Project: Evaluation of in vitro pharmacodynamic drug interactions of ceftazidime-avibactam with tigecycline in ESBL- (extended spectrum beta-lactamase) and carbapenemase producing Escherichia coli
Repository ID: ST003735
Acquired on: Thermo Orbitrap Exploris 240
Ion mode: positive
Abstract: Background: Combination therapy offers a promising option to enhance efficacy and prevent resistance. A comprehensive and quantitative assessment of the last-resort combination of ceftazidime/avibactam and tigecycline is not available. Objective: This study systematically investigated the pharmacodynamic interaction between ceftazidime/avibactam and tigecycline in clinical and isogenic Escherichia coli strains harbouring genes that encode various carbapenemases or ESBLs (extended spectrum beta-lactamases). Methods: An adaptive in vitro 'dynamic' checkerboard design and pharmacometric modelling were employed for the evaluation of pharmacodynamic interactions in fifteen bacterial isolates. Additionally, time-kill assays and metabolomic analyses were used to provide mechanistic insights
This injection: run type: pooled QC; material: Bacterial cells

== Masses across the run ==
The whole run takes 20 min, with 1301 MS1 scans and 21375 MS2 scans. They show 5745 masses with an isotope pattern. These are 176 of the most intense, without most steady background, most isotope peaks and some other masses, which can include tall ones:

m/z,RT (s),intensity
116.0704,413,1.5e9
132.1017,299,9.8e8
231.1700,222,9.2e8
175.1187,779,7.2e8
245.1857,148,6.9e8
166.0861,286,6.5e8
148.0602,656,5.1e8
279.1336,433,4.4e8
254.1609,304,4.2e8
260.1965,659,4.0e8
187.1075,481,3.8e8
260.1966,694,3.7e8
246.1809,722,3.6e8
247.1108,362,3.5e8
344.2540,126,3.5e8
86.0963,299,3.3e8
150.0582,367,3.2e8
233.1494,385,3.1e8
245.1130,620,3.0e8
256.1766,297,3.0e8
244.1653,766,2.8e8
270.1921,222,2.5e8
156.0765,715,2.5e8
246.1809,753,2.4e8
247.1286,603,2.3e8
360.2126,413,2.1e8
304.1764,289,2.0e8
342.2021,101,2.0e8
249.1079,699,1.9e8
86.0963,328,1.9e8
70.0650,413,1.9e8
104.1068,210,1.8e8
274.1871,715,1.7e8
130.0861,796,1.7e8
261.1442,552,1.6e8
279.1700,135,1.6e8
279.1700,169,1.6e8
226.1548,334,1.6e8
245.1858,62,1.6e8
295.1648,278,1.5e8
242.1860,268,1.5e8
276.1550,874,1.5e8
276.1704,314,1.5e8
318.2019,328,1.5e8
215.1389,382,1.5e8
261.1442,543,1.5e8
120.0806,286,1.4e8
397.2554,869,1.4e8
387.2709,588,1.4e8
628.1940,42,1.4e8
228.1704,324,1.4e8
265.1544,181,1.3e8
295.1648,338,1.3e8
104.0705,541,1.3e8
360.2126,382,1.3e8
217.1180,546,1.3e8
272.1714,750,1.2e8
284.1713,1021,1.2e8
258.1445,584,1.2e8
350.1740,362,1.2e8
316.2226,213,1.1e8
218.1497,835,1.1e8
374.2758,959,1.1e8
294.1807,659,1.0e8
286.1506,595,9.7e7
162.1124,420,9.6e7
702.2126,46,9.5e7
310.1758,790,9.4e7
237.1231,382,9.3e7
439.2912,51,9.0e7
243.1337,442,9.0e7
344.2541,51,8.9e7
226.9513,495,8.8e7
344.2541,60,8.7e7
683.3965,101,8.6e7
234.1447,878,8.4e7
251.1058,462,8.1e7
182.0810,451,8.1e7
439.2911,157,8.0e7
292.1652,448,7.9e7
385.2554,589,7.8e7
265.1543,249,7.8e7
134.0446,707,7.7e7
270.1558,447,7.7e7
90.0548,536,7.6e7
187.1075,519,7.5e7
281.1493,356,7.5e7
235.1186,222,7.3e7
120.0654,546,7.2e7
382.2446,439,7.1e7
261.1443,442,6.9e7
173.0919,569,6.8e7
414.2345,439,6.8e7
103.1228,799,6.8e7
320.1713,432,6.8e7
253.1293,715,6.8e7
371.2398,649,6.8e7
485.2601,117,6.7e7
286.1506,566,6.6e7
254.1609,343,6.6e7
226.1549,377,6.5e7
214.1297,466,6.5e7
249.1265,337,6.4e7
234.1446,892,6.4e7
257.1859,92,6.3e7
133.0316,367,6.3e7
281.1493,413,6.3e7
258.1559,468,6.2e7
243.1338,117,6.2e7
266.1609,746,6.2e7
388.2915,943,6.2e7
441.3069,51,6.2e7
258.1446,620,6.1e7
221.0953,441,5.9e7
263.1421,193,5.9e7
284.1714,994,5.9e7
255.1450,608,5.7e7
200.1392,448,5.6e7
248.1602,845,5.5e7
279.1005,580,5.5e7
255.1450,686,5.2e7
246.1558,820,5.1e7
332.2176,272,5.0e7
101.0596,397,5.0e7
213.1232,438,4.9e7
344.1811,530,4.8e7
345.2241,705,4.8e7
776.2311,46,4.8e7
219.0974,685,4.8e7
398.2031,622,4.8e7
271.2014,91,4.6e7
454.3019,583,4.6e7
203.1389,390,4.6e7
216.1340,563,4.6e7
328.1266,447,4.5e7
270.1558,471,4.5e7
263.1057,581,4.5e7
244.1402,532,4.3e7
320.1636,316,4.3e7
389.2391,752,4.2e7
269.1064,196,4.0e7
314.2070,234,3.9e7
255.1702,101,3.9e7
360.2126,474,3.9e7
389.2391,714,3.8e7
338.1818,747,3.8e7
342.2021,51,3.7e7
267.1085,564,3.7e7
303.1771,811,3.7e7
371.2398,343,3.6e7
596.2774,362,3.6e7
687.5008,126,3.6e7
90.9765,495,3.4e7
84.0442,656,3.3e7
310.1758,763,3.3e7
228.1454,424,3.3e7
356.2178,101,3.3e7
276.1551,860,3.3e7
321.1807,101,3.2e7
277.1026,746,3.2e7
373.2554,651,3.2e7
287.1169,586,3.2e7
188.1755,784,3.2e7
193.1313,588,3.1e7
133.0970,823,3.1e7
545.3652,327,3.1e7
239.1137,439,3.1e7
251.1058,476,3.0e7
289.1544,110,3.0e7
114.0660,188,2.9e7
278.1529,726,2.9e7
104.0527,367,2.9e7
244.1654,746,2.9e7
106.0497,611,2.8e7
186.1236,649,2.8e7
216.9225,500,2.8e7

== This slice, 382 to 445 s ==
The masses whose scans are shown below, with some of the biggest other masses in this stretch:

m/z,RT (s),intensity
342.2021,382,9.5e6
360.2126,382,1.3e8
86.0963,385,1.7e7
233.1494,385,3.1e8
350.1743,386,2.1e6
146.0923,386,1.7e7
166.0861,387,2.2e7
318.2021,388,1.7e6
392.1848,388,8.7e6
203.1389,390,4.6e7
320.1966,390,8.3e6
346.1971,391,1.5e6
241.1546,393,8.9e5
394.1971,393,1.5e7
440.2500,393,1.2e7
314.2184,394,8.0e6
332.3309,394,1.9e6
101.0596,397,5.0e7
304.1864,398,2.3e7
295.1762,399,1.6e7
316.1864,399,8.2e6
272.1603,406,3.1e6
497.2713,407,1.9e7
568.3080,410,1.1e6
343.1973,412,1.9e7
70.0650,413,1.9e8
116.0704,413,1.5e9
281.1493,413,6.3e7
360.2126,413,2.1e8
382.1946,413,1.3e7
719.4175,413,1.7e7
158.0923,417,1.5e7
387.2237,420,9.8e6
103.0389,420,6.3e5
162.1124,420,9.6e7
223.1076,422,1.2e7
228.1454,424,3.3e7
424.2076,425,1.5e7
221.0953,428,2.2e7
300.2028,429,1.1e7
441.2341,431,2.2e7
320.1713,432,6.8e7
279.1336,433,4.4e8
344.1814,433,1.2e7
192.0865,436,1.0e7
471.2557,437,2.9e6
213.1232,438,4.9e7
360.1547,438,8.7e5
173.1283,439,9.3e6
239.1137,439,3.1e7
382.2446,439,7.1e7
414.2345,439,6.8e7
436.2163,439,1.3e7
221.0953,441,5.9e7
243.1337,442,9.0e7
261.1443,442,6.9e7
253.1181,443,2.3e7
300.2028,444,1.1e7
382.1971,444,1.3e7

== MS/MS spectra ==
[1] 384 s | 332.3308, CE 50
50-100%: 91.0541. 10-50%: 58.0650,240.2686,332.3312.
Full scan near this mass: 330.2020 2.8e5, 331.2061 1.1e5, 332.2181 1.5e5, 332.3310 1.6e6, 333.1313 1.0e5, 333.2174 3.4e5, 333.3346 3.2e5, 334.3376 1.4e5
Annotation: The ion is C23H42N+.

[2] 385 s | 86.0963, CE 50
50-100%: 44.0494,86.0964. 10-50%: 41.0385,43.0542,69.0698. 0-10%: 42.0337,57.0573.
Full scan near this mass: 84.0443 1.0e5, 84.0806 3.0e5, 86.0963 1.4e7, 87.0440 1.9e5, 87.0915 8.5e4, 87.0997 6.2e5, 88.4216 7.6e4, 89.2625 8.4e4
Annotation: The ion is C5H12N+.

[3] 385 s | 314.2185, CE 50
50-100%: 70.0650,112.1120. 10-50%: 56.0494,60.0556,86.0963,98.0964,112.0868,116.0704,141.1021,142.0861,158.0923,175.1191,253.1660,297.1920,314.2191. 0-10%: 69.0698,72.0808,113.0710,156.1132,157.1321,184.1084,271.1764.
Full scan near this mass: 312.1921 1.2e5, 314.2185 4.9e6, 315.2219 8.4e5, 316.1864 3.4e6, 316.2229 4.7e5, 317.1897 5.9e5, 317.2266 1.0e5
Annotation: Likely formula C14H27N5O3 ([M+H]+, ion C14H28N5O3+).

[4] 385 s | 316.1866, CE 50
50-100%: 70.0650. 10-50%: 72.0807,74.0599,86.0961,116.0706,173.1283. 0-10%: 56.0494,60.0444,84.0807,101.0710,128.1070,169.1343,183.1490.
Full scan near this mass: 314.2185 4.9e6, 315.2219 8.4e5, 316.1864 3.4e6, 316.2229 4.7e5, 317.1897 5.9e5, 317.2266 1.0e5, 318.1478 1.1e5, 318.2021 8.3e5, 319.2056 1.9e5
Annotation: Likely formula C14H25N3O5 ([M+H]+, ion C14H26N3O5+).
Ranked candidates for C14H25N3O5 [M+H]+:
- Thr-Val-Pro, CC(C)C(NC(=O)C(N)C(C)O)C(=O)N1CCCC1C(=O)O (0.20)
- other (0.80)

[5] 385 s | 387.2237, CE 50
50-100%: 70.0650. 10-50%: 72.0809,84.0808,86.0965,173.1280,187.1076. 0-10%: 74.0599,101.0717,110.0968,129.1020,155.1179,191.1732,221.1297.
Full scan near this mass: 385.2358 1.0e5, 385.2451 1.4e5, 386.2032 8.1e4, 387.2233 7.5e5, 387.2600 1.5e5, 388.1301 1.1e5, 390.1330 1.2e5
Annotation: Likely formula C17H30N4O6 ([M+H]+, ion C17H31N4O6+).
Ranked candidates for C17H30N4O6 [M+H]+:
- CC(NC(=O)C1CCCN1C(=O)C(NC(=O)C(N)C(C)O)C(C)C)C(=O)O (in silico) (0.17)
- other (0.83)

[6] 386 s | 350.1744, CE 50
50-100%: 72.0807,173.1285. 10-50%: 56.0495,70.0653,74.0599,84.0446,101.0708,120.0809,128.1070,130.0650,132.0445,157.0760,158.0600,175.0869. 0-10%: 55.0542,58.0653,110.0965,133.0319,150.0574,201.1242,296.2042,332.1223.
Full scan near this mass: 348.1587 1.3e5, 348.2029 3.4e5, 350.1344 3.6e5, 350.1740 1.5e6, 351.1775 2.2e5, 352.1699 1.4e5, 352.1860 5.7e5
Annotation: Likely formula C14H27N3O5S ([M+H]+, ion C14H28N3O5S+). Class: Carboxylic acids and derivatives.
Ranked candidates for C14H27N3O5S [M+H]+:
- Thr-Val-Met, CSCCC(NC(=O)C(NC(=O)C(N)C(C)O)C(C)C)C(=O)O (0.49)
- Val-Thr-Met, CSCCC(NC(=O)C(NC(=O)C(N)C(C)C)C(C)O)C(=O)O (0.03)
- other (0.48)

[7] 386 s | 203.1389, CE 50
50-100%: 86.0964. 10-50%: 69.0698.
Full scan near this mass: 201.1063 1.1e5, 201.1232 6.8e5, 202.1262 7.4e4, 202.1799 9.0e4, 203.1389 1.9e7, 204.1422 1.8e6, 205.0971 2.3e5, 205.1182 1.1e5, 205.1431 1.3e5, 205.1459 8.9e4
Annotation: Likely formula C9H18N2O3 ([M+H]+, ion C9H19N2O3+). Class: Carboxylic acids and derivatives.
Ranked candidates for C9H18N2O3 [M+H]+:
- Ala-Ile, CCC(C)C(NC(=O)C(C)N)C(=O)O (0.24)
- Ala-Leu, CC(C)CC(NC(=O)C(C)N)C(=O)O (0.04)
- other (0.72)

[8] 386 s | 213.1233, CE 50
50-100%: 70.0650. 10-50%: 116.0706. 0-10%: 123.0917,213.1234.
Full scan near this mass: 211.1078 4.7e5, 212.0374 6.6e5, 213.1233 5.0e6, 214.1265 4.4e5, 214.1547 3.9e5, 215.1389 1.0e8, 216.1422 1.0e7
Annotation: Likely formula C10H16N2O3 ([M+H]+, ion C10H17N2O3+).
Ranked candidates for C10H16N2O3 [M+H]+:
- Pro-Pro, O=C(O)C1CCCN1C(=O)C1CCCN1 (0.56)
- other (0.44)

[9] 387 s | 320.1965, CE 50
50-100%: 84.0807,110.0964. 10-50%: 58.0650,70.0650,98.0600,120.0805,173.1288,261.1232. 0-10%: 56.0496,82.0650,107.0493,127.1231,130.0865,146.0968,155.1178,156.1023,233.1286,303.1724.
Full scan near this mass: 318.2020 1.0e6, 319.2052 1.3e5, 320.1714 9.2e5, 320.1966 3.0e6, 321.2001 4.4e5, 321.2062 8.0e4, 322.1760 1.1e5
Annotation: Likely formula C17H25N3O3 ([M+H]+, ion C17H26N3O3+).

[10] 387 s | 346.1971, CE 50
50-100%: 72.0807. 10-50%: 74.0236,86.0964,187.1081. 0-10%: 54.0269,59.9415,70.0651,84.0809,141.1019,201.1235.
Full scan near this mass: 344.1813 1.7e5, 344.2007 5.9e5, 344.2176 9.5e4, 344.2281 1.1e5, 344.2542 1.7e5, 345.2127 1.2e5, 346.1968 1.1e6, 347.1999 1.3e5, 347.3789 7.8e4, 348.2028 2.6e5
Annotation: Likely formula C15H27N3O6 ([M+H]+, ion C15H28N3O6+).

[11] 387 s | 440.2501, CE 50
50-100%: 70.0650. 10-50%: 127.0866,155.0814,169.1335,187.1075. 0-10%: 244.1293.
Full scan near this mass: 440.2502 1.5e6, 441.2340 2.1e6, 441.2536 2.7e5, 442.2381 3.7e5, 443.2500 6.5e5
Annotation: Likely formula C20H33N5O6 ([M+H]+, ion C20H34N5O6+).
Ranked candidates for C20H33N5O6 [M+H]+:
- CC(NC(=O)C1CCCN1C(=O)CNC(=O)C(NC(=O)C1CCCN1)C(C)C)C(=O)O (in silico) (0.17)
- CC(NC(=O)C1CCCN1C(=O)CNC(=O)C1CCCN1C(=O)C(N)C(C)C)C(=O)O (in silico) (0.03)
- other (0.80)

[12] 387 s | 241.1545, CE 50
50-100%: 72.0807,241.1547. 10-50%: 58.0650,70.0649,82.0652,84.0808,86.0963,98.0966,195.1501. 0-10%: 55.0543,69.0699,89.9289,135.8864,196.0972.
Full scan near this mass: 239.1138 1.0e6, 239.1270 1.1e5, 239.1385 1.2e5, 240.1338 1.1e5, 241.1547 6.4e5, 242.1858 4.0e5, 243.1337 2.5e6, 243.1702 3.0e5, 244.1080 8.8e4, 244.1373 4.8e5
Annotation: Likely formula C12H20N2O3 ([M+H]+, ion C12H21N2O3+).
Ranked candidates for C12H20N2O3 [M+H]+:
- O=C(NC1(C(=O)O)CCCCC1)C1CCCN1 (0.05)
- CCC(C)C(NC(=O)C1CCC=CN1)C(=O)O (in silico) (0.04)
- CN1CCCC(C(=O)N2CCCC2C(=O)O)C1 (0.03)
- other (0.88)

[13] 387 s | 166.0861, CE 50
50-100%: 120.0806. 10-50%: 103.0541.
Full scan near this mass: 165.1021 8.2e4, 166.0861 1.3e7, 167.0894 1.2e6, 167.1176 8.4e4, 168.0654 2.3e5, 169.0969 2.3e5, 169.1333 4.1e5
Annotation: [M+H]+, C9H11NO2, NC(Cc1ccccc1)C(=O)O, Phenylalanine [level 2] A positional isomer or stereoisomer could give the same spectrum.

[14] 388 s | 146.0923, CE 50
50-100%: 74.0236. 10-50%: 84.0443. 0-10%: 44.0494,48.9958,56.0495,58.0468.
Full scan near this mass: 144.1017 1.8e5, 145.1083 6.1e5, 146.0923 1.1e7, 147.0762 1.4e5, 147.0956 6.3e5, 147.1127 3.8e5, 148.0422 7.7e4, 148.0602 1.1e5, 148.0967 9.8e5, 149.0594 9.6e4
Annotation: The ion is C5H12N3O2+.

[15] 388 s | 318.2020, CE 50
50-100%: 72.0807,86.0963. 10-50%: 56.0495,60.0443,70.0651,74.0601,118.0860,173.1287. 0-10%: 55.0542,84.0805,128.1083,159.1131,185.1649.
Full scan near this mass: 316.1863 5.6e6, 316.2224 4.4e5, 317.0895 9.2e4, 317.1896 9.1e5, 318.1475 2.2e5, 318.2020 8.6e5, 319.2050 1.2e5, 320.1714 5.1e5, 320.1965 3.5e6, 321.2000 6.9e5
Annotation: Likely formula C14H27N3O5 ([M+H]+, ion C14H28N3O5+).
Ranked candidates for C14H27N3O5 [M+H]+:
- Leu-Ser-Val, CC(C)CC(N)C(=O)NC(CO)C(=O)NC(C(=O)O)C(C)C (0.12)
- Ser-Leu-Val, CC(C)CC(NC(=O)C(N)CO)C(=O)NC(C(=O)O)C(C)C (0.04)
- other (0.84)

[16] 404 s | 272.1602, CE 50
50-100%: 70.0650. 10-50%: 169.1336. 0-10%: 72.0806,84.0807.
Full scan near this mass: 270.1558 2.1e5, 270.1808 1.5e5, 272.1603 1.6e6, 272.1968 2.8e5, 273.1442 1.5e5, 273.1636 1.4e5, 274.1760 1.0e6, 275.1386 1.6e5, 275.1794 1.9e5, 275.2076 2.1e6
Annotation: Likely Pro-Val-Gly, CC(C)C(NC(=O)C1CCCN1)C(=O)NCC(=O)O or a close isomer (C12H21N3O4, [M+H]+).

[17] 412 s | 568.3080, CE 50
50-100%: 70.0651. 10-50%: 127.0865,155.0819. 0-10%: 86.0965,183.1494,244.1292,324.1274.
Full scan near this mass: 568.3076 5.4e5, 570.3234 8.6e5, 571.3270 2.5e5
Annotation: Small ions: 127.0865 C6H11N2O+, 86.0965 C5H12N+, 70.0651 C4H8N+. Possible markers: 70.0651 (proline immonium).

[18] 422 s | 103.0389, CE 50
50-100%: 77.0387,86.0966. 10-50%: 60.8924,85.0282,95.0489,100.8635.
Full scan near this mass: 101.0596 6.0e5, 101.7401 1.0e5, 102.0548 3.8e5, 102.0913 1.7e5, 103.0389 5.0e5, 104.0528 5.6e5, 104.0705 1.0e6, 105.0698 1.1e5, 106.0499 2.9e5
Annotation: Losses from the precursor: H2O to 85.0282. Small ions: 85.0282 C4H5O2+.

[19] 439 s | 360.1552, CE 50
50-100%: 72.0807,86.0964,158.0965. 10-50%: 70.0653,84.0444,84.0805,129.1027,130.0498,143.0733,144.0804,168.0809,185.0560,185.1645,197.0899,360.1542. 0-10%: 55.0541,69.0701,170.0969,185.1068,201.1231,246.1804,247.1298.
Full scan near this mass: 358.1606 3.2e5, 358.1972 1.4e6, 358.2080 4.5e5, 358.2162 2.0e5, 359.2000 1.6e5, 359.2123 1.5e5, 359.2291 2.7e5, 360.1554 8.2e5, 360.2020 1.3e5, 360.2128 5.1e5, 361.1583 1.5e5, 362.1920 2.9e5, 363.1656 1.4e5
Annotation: Likely formula C18H21N3O5 ([M+H]+, ion C18H22N3O5+). Class: Carboxylic acids and derivatives.
Ranked candidates for C18H21N3O5 [M+H]+:
- CC1NC(C(=O)NC(CCC(=O)O)C(=O)O)Cc2c1[nH]c1ccccc21 (in silico) (0.15)
- other (0.85)

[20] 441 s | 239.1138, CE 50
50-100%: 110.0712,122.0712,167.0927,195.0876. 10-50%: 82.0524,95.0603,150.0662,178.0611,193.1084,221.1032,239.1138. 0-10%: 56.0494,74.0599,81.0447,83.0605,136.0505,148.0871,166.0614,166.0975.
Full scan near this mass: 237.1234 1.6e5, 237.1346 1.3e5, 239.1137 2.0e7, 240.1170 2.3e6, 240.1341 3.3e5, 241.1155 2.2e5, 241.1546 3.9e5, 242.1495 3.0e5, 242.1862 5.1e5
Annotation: Likely formula C10H14N4O3 ([M+H]+, ion C10H15N4O3+).
Ranked candidates:
- CC(O)C1NC(=O)C(Cc2cnc[nH]2)NC1=O as [M+H]+ (in silico) (0.13)
- Thr-His, CC(O)C(N)C(=O)NC(Cc1cnc[nH]1)C(=O)O as [M+H-H2O]+ (0.10)
- other (0.77)

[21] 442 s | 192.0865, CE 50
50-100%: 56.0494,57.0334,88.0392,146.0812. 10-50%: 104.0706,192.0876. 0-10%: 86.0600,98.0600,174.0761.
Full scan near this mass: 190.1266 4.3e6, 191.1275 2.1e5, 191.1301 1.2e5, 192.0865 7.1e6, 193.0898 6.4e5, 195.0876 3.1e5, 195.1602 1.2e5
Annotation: Likely formula C7H13NO5 ([M+H]+, ion C7H14NO5+). Class: Carboxylic acids and derivatives.
Ranked candidates for C7H13NO5 [M+H]+:
- CC1(C(=O)O)NC(CO)(CO)CO1 (0.34)
- other (0.66)

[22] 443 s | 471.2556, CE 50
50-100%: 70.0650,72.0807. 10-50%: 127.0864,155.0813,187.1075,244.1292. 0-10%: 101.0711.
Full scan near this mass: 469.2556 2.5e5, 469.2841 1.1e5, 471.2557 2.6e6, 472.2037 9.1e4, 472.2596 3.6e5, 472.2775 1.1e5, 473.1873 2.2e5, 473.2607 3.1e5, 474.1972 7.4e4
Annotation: The ion is C20H35N6O7+. Class: Polypeptides.

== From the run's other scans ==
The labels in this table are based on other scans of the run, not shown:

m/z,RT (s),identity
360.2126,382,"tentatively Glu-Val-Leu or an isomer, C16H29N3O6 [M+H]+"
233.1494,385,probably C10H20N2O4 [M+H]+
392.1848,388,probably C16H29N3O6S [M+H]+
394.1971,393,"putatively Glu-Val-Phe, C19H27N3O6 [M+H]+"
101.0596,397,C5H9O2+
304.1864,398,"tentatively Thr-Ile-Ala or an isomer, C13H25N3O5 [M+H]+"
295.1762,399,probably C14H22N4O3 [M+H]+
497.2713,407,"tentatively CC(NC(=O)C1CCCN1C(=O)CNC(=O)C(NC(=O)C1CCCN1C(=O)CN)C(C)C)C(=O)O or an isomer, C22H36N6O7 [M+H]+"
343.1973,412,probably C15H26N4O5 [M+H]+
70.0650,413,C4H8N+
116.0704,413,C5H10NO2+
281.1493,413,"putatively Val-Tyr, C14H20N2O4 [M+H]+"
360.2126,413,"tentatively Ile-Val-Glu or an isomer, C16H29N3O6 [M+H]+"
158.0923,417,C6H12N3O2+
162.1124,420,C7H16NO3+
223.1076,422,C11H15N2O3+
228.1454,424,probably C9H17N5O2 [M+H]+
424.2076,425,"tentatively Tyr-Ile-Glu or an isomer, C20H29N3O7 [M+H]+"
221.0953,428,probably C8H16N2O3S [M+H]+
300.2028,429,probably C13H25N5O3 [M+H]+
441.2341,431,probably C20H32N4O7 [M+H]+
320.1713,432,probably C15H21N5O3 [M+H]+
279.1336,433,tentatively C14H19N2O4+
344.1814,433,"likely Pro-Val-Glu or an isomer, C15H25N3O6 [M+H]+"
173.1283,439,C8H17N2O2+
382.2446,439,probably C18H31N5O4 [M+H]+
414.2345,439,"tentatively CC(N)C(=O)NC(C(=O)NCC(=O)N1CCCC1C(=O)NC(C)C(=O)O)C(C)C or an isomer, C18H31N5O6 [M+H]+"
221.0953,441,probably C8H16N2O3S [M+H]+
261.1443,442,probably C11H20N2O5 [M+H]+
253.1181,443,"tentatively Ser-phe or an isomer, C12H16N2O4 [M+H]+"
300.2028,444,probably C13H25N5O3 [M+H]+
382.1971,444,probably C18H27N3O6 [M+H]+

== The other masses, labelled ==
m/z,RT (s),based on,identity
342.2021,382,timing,probably [M+H-H2O]+ of the molecule that gives 360.2126 (tentatively Glu-Val-Leu or an isomer)
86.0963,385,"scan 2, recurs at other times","C5H12N+ (perhaps background, or a peak's tail)"
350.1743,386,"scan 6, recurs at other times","probably C14H27N3O5S [M+H]+ (perhaps background, or a peak's tail)"
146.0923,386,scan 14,C5H12N3O2+
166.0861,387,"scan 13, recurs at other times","putatively Phenylalanine, C9H11NO2 [M+H]+ (perhaps background, or a peak's tail)"
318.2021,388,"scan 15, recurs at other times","probably C14H27N3O5 [M+H]+ (perhaps background, or a peak's tail)"
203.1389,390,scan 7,probably C9H18N2O3 [M+H]+
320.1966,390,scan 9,probably C17H25N3O3 [M+H]+
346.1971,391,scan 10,probably C15H27N3O6 [M+H]+
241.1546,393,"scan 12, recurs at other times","probably C12H20N2O3 [M+H]+ (perhaps background, or a peak's tail)"
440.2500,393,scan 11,probably C20H33N5O6 [M+H]+
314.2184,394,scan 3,probably C14H27N5O3 [M+H]+
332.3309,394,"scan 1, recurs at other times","C23H42N+ (perhaps background, or a peak's tail)"
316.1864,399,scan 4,probably C14H25N3O5 [M+H]+
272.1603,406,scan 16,"likely Pro-Val-Gly or an isomer, C12H21N3O4 [M+H]+"
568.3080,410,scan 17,unknown
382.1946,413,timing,probably [M+Na]+ of the molecule that gives 360.2126 (tentatively Ile-Val-Glu or an isomer)
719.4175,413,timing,probably [2M+H]+ of the molecule that gives 360.2126 (tentatively Ile-Val-Glu or an isomer)
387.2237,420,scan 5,probably C17H30N4O6 [M+H]+
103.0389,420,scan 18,unknown
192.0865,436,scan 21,probably C7H13NO5 [M+H]+
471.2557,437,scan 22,C20H35N6O7+
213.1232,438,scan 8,probably C10H16N2O3 [M+H]+
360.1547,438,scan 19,probably C18H21N3O5 [M+H]+
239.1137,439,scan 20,probably C10H14N4O3 [M+H]+
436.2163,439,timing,probably [M+Na]+ of the molecule that gives 414.2345 (C18H31N5O6)
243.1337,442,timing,probably [M+H-H2O]+ of the molecule that gives 261.1443 (C11H20N2O5)

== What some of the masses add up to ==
- At 382 s, 2 masses probably come from one molecule, tentatively Glu-Val-Leu or an isomer (C16H29N3O6): 360.2126 [M+H]+ and 342.2021 [M+H-H2O]+.
- At 413 s, 3 masses probably come from one molecule, tentatively Ile-Val-Glu or an isomer (C16H29N3O6): 360.2126 [M+H]+, 382.1946 [M+Na]+ and 719.4175 [2M+H]+.
- At 439 s, 2 masses probably come from one molecule, tentatively CC(N)C(=O)NC(C(=O)NCC(=O)N1CCCC1C(=O)NC(C)C(=O)O)C(C)C or an isomer (C18H31N5O6): 414.2345 [M+H]+ and 436.2163 [M+Na]+.
- At 442 s, 2 masses probably come from one molecule, C11H20N2O5: 261.1443 [M+H]+ and 243.1337 [M+H-H2O]+.